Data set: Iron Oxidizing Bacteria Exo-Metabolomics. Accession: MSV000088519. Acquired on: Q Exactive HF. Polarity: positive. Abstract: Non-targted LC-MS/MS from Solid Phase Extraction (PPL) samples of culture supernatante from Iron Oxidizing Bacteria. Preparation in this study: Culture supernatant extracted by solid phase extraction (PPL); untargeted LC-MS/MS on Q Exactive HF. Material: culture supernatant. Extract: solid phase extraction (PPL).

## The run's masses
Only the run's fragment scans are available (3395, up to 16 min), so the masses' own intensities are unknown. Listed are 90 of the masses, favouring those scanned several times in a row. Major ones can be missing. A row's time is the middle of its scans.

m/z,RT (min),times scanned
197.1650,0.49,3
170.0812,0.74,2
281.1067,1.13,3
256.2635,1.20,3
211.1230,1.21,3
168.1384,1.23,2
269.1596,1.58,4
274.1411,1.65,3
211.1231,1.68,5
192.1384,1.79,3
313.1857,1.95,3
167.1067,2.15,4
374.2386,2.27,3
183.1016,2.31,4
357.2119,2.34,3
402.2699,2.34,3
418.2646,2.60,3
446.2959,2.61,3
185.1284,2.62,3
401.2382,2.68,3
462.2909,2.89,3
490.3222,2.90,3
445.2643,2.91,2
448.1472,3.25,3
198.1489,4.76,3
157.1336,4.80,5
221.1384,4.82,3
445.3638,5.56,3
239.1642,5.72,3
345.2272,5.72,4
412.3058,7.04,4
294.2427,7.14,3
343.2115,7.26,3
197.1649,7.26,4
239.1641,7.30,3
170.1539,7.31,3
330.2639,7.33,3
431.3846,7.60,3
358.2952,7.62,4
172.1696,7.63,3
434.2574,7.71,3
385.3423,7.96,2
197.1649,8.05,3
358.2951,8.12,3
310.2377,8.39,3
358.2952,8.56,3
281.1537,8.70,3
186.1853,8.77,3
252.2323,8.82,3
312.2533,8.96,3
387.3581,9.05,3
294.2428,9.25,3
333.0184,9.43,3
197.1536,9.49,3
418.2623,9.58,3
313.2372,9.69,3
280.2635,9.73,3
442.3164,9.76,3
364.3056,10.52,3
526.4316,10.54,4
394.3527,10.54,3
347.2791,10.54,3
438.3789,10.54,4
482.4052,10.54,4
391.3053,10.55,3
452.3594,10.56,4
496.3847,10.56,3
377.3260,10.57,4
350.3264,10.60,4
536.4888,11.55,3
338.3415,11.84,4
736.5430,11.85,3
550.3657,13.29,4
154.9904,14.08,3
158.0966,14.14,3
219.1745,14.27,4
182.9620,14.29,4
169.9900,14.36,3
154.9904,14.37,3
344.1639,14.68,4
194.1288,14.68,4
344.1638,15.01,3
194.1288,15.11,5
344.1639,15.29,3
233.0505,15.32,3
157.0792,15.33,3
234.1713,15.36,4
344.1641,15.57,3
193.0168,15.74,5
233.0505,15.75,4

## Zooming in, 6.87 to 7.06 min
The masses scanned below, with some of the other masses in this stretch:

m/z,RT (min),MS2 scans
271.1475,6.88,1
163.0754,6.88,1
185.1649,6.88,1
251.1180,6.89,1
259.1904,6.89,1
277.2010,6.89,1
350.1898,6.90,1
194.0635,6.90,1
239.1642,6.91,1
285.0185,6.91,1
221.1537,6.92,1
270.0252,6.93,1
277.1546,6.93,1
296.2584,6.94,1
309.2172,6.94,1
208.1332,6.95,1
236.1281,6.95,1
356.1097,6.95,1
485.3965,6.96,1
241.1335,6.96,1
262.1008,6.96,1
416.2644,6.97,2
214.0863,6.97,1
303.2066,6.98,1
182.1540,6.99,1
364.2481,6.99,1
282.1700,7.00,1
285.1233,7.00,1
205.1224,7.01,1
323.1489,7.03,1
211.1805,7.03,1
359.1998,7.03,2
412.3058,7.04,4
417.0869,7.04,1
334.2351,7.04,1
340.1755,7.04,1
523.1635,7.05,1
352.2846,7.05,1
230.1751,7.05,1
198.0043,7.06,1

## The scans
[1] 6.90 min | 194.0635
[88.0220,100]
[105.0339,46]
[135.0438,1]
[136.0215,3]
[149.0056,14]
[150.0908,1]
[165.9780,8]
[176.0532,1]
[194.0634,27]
Likely formula C10H11NOS ([M+H]+, ion C10H12NOS+).
Structure candidates for C10H11NOS [M+H]+, most likely first: N,N-dimethyl-2-oxo-2-phenylethanethioamide, CN(C)C(=S)C(=O)c1ccccc1 (0.36) | other (0.64)
Peak formulas, by exact mass: m/z 194.0634 C10H12NOS+ (precursor) | m/z 149.0056 C8H5OS+ loss of C2H7N | m/z 105.0339 C7H5O+ loss of C3H7NS | m/z 88.0220 C3H6NS+

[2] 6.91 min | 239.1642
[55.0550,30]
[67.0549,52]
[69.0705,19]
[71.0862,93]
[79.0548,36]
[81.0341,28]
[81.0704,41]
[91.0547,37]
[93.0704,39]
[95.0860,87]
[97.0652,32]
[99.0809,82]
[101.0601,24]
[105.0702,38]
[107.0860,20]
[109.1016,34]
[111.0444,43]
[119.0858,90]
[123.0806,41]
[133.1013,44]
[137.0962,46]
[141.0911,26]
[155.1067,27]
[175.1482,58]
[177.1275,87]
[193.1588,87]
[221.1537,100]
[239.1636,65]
The ion is C14H23O3+.
Peak formulas, by exact mass: m/z 239.1636 C14H23O3+ (precursor) | m/z 221.1537 C14H21O2+ loss of H2O | m/z 193.1588 C13H21O+ loss of CH2O2 | m/z 177.1275 C12H17O+ loss of C2H6O2 | m/z 175.1482 C13H19+ loss of CH2O2 + H2O | m/z 155.1067 C9H15O2+ loss of C5H8O | m/z 141.0911 C8H13O2+ loss of C6H10O | m/z 137.0962 C9H13O+ | m/z 133.1013 C10H13+ | m/z 123.0806 C8H11O+ | m/z 119.0858 C9H11+ | m/z 111.0444 C6H7O2+ | m/z 109.1016 C8H13+ | m/z 107.0860 C8H11+ | m/z 105.0702 C8H9+ | m/z 101.0601 C5H9O2+ | m/z 99.0809 C6H11O+ | m/z 97.0652 C6H9O+ | m/z 95.0860 C7H11+ | m/z 93.0704 C7H9+ | m/z 91.0547 C7H7+ | m/z 81.0704 C6H9+ | m/z 81.0341 C5H5O+ | m/z 79.0548 C6H7+ | m/z 71.0862 C5H11+ | m/z 69.0705 C5H9+ | m/z 67.0549 C5H7+ | m/z 55.0550 C4H7+

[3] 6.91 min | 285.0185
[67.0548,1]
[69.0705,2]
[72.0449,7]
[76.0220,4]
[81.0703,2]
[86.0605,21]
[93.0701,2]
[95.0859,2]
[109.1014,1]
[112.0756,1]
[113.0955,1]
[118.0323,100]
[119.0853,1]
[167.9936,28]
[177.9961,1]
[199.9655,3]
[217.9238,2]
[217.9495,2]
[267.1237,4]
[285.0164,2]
[M+H]+ of C11H12N2OS3: 2-(Morpholinodithio)benzothiazole, c1ccc2sc(SSN3CCOCC3)nc2c1. Likely class: Benzothiazoles.
Structure candidates for C11H12N2OS3 [M+H]+, most likely first: 2-(Morpholinodithio)benzothiazole, c1ccc2sc(SSN3CCOCC3)nc2c1 (0.92) | other (0.08)
Peak formulas, by exact mass: m/z 285.0164 C11H13N2OS3+ (precursor) | m/z 167.9936 C7H6NS2+ from *Sc1nc2ccccc2s1 | m/z 118.0323 C4H8NOS+ from *SN1CCOCC1 | m/z 86.0605 C4H8NO+ from *N1CCOCC1 | m/z 76.0220 C2H6NS+ | m/z 72.0449 C3H6NO+

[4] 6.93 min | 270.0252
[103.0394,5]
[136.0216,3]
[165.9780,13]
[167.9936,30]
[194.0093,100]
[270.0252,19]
Likely formula C11H11NO3S2 ([M+H]+, ion C11H12NO3S2+). Likely class: Benzothiazoles.
Structure candidates for C11H11NO3S2 [M+H]+, most likely first: O=C(O)COCCSc1nc2ccccc2s1 (in silico) (0.17) | other (0.83)
Peak formulas, by exact mass: m/z 270.0252 C11H12NO3S2+ (precursor) | m/z 194.0093 C9H8NS2+ loss of C2H4O3 | m/z 167.9936 C7H6NS2+ | m/z 165.9780 C7H4NS2+ | m/z 103.0394 C4H7O3+

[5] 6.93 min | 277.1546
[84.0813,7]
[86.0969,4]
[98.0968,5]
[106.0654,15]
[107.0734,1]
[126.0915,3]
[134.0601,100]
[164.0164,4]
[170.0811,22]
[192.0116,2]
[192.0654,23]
Likely formula C15H20N2O3 ([M+H]+, ion C15H21N2O3+).
Structure candidates for C15H20N2O3 [M+H]+, most likely first: CN(C(=O)OCC(=O)N1CCCCC1)c1ccccc1 (in silico) (0.14) | other (0.86)
Peak formulas, by exact mass: m/z 192.0654 C10H10NO3+ loss of C5H11N | m/z 170.0811 C8H12NO3+ | m/z 134.0601 C8H8NO+ | m/z 106.0654 C7H8N+ | m/z 98.0968 C6H12N+ | m/z 84.0813 C5H10N+

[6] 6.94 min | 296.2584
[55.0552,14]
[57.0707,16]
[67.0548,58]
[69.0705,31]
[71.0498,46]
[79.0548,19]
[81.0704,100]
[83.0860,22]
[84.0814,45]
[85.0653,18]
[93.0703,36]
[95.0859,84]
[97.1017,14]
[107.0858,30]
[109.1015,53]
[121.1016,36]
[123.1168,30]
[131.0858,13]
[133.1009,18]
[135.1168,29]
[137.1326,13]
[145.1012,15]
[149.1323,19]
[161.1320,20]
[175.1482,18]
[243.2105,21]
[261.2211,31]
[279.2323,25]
The ion is C18H34NO2+.
Peak formulas, by exact mass: m/z 279.2323 C18H31O2+ loss of NH3 | m/z 261.2211 C18H29O+ loss of H2O + NH3 | m/z 243.2105 C18H27+ loss of 2 H2O + NH3 | m/z 161.1320 C12H17+ | m/z 149.1323 C11H17+ | m/z 145.1012 C11H13+ | m/z 137.1326 C10H17+ | m/z 135.1168 C10H15+ | m/z 133.1009 C10H13+ | m/z 131.0858 C10H11+ | m/z 123.1168 C9H15+ | m/z 121.1016 C9H13+ | m/z 109.1015 C8H13+ | m/z 107.0858 C8H11+ | m/z 97.1017 C7H13+ | m/z 95.0859 C7H11+ | m/z 93.0703 C7H9+ | m/z 85.0653 C5H9O+ | m/z 84.0814 C5H10N+ | m/z 83.0860 C6H11+ | m/z 81.0704 C6H9+ | m/z 79.0548 C6H7+ | m/z 71.0498 C4H7O+ | m/z 69.0705 C5H9+ | m/z 67.0548 C5H7+ | m/z 57.0707 C4H9+ | m/z 55.0552 C4H7+

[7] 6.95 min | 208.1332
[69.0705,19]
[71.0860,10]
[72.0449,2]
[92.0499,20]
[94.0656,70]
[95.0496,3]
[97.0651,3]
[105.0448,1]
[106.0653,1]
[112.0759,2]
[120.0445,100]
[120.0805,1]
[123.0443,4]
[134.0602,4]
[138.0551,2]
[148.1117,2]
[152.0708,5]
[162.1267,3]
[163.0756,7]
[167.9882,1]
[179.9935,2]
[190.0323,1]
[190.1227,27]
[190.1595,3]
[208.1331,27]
The ion is C12H18NO2+. Likely class: Benzene and substituted derivatives.
Peak formulas, by exact mass: m/z 208.1331 C12H18NO2+ (precursor) | m/z 190.1227 C12H16NO+ loss of H2O | m/z 163.0756 C10H11O2+ loss of C2H7N | m/z 152.0708 C8H10NO2+ loss of C4H8 | m/z 120.0445 C7H6NO+ loss of C5H12O | m/z 94.0656 C6H8N+ | m/z 92.0499 C6H6N+ | m/z 71.0860 C5H11+ | m/z 69.0705 C5H9+

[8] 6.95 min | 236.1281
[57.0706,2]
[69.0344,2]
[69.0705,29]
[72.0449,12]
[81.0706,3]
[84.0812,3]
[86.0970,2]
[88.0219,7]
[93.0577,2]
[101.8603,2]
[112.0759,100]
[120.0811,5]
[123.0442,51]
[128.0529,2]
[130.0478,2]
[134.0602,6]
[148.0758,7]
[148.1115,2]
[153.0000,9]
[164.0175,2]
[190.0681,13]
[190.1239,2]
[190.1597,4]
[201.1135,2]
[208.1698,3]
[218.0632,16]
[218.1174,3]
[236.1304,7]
Likely formula C13H17NO3 ([M+H]+, ion C13H18NO3+).
Peak formulas, by exact mass: m/z 236.1304 C13H18NO3+ (precursor) | m/z 148.0758 C9H10NO+ loss of C4H8O2 | m/z 134.0602 C8H8NO+ | m/z 123.0442 C7H7O2+ | m/z 120.0811 C8H10N+ | m/z 112.0759 C6H10NO+ | m/z 72.0449 C3H6NO+ | m/z 69.0705 C5H9+

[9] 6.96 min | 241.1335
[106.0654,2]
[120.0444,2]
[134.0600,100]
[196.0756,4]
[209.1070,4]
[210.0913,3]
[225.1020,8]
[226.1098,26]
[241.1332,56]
Likely formula C15H16N2O ([M+H]+, ion C15H17N2O+). Likely class: Benzene and substituted derivatives.
Structure candidates for C15H16N2O [M+H]+, most likely first: bis[4-(methylamino)phenyl]methanone, CNc1ccc(C(=O)c2ccc(NC)cc2)cc1 (0.46) | 1,3-Dimethyl-1,3-diphenylurea, CN(C(=O)N(C)c1ccccc1)c1ccccc1 (0.04) | other (0.50)
Peak formulas, by exact mass: m/z 241.1332 C15H17N2O+ (precursor) | m/z 226.1098 C14H14N2O+• | m/z 225.1020 C14H13N2O+ loss of CH4 | m/z 209.1070 C14H13N2+ loss of CH4O | m/z 134.0600 C8H8NO+

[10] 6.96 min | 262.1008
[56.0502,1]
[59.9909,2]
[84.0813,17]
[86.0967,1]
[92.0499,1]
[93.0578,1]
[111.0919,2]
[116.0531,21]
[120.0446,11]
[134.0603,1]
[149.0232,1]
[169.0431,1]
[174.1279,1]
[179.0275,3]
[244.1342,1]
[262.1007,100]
Likely formula C13H15N3OS ([M+H]+, ion C13H16N3OS+).
Peak formulas, by exact mass: m/z 262.1007 C13H16N3OS+ (precursor) | m/z 179.0275 C8H7N2OS+ loss of C5H9N | m/z 120.0446 C7H6NO+ | m/z 116.0531 C5H10NS+ | m/z 111.0919 C6H11N2+ | m/z 92.0499 C6H6N+ | m/z 84.0813 C5H10N+ | m/z 59.9909 CH2NS+ | m/z 56.0502 C3H6N+

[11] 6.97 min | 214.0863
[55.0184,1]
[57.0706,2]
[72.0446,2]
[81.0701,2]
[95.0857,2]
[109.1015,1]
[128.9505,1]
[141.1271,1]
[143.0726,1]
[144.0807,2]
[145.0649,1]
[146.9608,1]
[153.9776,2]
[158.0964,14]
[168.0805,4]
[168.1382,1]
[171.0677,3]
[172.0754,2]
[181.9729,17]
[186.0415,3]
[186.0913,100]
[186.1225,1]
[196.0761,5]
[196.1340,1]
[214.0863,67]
The ion is C13H12NO2+.
Peak formulas, by exact mass: m/z 214.0863 C13H12NO2+ (precursor) | m/z 196.0761 C13H10NO+ loss of H2O | m/z 186.0913 C12H12NO+ loss of CO | m/z 168.0805 C12H10N+ loss of CH2O2 | m/z 158.0964 C11H12N+ loss of C2O2

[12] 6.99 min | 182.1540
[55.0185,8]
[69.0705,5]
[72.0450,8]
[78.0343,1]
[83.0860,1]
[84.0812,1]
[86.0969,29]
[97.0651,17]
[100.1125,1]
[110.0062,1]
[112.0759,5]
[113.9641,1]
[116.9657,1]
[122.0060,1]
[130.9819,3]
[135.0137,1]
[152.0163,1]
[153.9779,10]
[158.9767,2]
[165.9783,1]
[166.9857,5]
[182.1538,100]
Likely formula C11H19NO ([M+H]+, ion C11H20NO+).
Structure candidates for C11H19NO [M+H]+, most likely first: 1-piperidin-1-ylhex-2-en-1-one, CCCC=CC(=O)N1CCCCC1 (in silico) (0.12) | other (0.88)
Peak formulas, by exact mass: m/z 182.1538 C11H20NO+ (precursor) | m/z 112.0759 C6H10NO+ loss of C5H10 | m/z 97.0651 C6H9O+ loss of C5H11N | m/z 86.0969 C5H12N+ loss of C6H8O | m/z 84.0812 C5H10N+ loss of C6H10O | m/z 72.0450 C3H6NO+ | m/z 69.0705 C5H9+ | m/z 55.0185 C3H3O+

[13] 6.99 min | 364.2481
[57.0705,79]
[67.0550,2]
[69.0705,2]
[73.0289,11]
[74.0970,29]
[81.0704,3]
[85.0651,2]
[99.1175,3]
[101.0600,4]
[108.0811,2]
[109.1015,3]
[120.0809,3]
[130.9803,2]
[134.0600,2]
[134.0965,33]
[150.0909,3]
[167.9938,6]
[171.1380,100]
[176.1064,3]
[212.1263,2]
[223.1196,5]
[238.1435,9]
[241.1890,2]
The ion is C21H34NO4+.
Peak formulas, by exact mass: m/z 238.1435 C13H20NO3+ | m/z 171.1380 C10H19O2+ | m/z 134.0965 C9H12N+ | m/z 101.0600 C5H9O2+ | m/z 74.0970 C4H12N+ | m/z 73.0289 C3H5O2+ | m/z 57.0705 C4H9+

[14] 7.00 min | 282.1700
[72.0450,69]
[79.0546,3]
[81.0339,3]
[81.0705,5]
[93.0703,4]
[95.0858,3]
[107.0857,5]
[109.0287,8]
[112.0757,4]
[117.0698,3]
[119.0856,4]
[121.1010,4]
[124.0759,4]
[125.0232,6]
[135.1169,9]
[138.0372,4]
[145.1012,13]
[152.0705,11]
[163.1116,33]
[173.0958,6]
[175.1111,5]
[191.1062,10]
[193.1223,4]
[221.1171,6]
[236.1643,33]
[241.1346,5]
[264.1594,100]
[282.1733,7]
The ion is C15H24NO4+.
Peak formulas, by exact mass: m/z 282.1733 C15H24NO4+ (precursor) | m/z 264.1594 C15H22NO3+ loss of H2O | m/z 236.1643 C14H22NO2+ loss of CH2O2 | m/z 221.1171 C13H17O3+ loss of C2H7NO | m/z 173.0958 C12H13O+ | m/z 163.1116 C11H15O+ | m/z 152.0705 C8H10NO2+ | m/z 145.1012 C11H13+ | m/z 135.1169 C10H15+ | m/z 125.0232 C6H5O3+ | m/z 112.0757 C6H10NO+ | m/z 109.0287 C6H5O2+ | m/z 107.0857 C8H11+ | m/z 81.0705 C6H9+ | m/z 72.0450 C3H6NO+

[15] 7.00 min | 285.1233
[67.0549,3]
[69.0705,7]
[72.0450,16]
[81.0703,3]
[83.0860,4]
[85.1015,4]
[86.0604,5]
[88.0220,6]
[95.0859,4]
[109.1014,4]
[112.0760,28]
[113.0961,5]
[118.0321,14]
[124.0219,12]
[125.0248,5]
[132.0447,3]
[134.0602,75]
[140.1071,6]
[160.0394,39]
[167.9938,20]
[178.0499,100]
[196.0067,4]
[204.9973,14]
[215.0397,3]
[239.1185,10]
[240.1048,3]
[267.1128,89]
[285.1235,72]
The ion is C16H17N2O3+.
Peak formulas, by exact mass: m/z 285.1235 C16H17N2O3+ (precursor) | m/z 267.1128 C16H15N2O2+ loss of H2O | m/z 239.1185 C15H15N2O+ loss of CH2O2 | m/z 178.0499 C9H8NO3+ | m/z 160.0394 C9H6NO2+ | m/z 134.0602 C8H8NO+ | m/z 112.0760 C6H10NO+ | m/z 86.0604 C4H8NO+ | m/z 72.0450 C3H6NO+ | m/z 69.0705 C5H9+

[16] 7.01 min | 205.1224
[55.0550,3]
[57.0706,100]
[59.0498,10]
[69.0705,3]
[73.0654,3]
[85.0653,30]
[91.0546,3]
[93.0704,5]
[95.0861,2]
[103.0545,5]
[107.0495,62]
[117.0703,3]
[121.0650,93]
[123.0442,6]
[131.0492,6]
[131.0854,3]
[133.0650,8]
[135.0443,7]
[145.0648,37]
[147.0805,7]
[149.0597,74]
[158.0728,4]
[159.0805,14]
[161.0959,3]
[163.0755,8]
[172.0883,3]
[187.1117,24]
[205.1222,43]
The ion is C13H17O2+.
Peak formulas, by exact mass: m/z 205.1222 C13H17O2+ (precursor) | m/z 187.1117 C13H15O+ loss of H2O | m/z 163.0755 C10H11O2+ loss of C3H6 | m/z 159.0805 C11H11O+ loss of C2H6O | m/z 149.0597 C9H9O2+ loss of C4H8 | m/z 147.0805 C10H11O+ loss of C3H6O | m/z 145.0648 C10H9O+ loss of C3H8O | m/z 135.0443 C8H7O2+ loss of C5H10 | m/z 133.0650 C9H9O+ loss of C4H8O | m/z 131.0492 C9H7O+ loss of C4H10O | m/z 123.0442 C7H7O2+ loss of C6H10 | m/z 121.0650 C8H9O+ loss of C5H8O | m/z 107.0495 C7H7O+ loss of C6H10O | m/z 103.0545 C8H7+ | m/z 93.0704 C7H9+ | m/z 85.0653 C5H9O+ | m/z 59.0498 C3H7O+ | m/z 57.0706 C4H9+

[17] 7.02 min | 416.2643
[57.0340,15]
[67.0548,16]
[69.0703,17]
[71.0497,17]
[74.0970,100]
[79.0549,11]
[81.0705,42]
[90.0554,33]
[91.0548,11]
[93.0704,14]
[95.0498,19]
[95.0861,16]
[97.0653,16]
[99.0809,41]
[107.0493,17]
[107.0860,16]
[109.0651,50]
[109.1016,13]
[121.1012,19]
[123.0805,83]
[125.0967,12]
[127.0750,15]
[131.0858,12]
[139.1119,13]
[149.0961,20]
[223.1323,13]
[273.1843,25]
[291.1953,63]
The ion is C21H38NO7+.
Peak formulas, by exact mass: m/z 291.1953 C18H27O3+ | m/z 149.0961 C10H13O+ | m/z 139.1119 C9H15O+ | m/z 131.0858 C10H11+ | m/z 127.0750 C7H11O2+ | m/z 125.0967 C8H13O+ | m/z 123.0805 C8H11O+ | m/z 121.1012 C9H13+ | m/z 109.1016 C8H13+ | m/z 109.0651 C7H9O+ | m/z 107.0860 C8H11+ | m/z 107.0493 C7H7O+ | m/z 99.0809 C6H11O+ | m/z 97.0653 C6H9O+ | m/z 95.0861 C7H11+ | m/z 95.0498 C6H7O+ | m/z 93.0704 C7H9+ | m/z 91.0548 C7H7+ | m/z 90.0554 C3H8NO2+ | m/z 81.0705 C6H9+ | m/z 79.0549 C6H7+ | m/z 74.0970 C4H12N+ | m/z 71.0497 C4H7O+ | m/z 69.0703 C5H9+ | m/z 67.0548 C5H7+ | m/z 57.0340 C3H5O+

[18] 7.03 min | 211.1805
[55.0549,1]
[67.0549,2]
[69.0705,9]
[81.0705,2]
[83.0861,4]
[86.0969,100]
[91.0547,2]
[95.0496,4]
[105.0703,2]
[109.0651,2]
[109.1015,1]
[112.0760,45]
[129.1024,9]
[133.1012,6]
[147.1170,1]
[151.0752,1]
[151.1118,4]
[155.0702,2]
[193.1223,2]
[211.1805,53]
The ion is C12H23N2O+.
Peak formulas, by exact mass: m/z 211.1805 C12H23N2O+ (precursor) | m/z 133.1012 C10H13+ | m/z 129.1024 C6H13N2O+ loss of C6H10 | m/z 112.0760 C6H10NO+ loss of C6H13N | m/z 86.0969 C5H12N+ | m/z 69.0705 C5H9+

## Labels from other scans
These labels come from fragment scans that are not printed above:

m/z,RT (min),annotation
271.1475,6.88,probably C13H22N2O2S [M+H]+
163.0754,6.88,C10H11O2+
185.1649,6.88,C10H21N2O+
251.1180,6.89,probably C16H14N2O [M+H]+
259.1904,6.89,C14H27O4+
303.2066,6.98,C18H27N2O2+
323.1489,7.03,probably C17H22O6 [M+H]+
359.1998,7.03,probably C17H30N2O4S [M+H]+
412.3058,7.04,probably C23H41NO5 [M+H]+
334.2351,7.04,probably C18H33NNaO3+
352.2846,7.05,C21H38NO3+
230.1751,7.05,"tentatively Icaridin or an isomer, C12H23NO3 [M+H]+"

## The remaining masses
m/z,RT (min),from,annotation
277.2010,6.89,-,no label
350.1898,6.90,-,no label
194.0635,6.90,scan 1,probably C10H11NOS [M+H]+
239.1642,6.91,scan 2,C14H23O3+
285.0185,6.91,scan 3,"2-(Morpholinodithio)benzothiazole, C11H12N2OS3 [M+H]+, usually a lab contaminant"
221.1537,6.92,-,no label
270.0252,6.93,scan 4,probably C11H11NO3S2 [M+H]+
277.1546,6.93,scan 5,probably C15H20N2O3 [M+H]+
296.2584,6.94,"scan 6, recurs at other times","C18H34NO2+ (perhaps background, or a peak's tail)"
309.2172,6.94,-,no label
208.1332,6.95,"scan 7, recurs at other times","C12H18NO2+ (perhaps background, or a peak's tail)"
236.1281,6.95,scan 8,probably C13H17NO3 [M+H]+
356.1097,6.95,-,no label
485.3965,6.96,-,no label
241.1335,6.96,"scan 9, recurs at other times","probably C15H16N2O [M+H]+ (perhaps background, or a peak's tail)"
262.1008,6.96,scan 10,probably C13H15N3OS [M+H]+
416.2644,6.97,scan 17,C21H38NO7+
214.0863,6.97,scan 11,C13H12NO2+
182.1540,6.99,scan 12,probably C11H19NO [M+H]+
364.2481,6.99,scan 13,C21H34NO4+
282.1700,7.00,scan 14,C15H24NO4+
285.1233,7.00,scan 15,C16H17N2O3+
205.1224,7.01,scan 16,C13H17O2+
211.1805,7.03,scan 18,C12H23N2O+
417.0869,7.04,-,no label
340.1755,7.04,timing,probably [M+NH4]+ of the molecule that gives 323.1489 (C17H22O6)
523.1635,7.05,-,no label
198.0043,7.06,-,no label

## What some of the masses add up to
- At 7.03 min, 2 masses probably come from one molecule, C17H22O6: 323.1489 [M+H]+ and 340.1755 [M+NH4]+.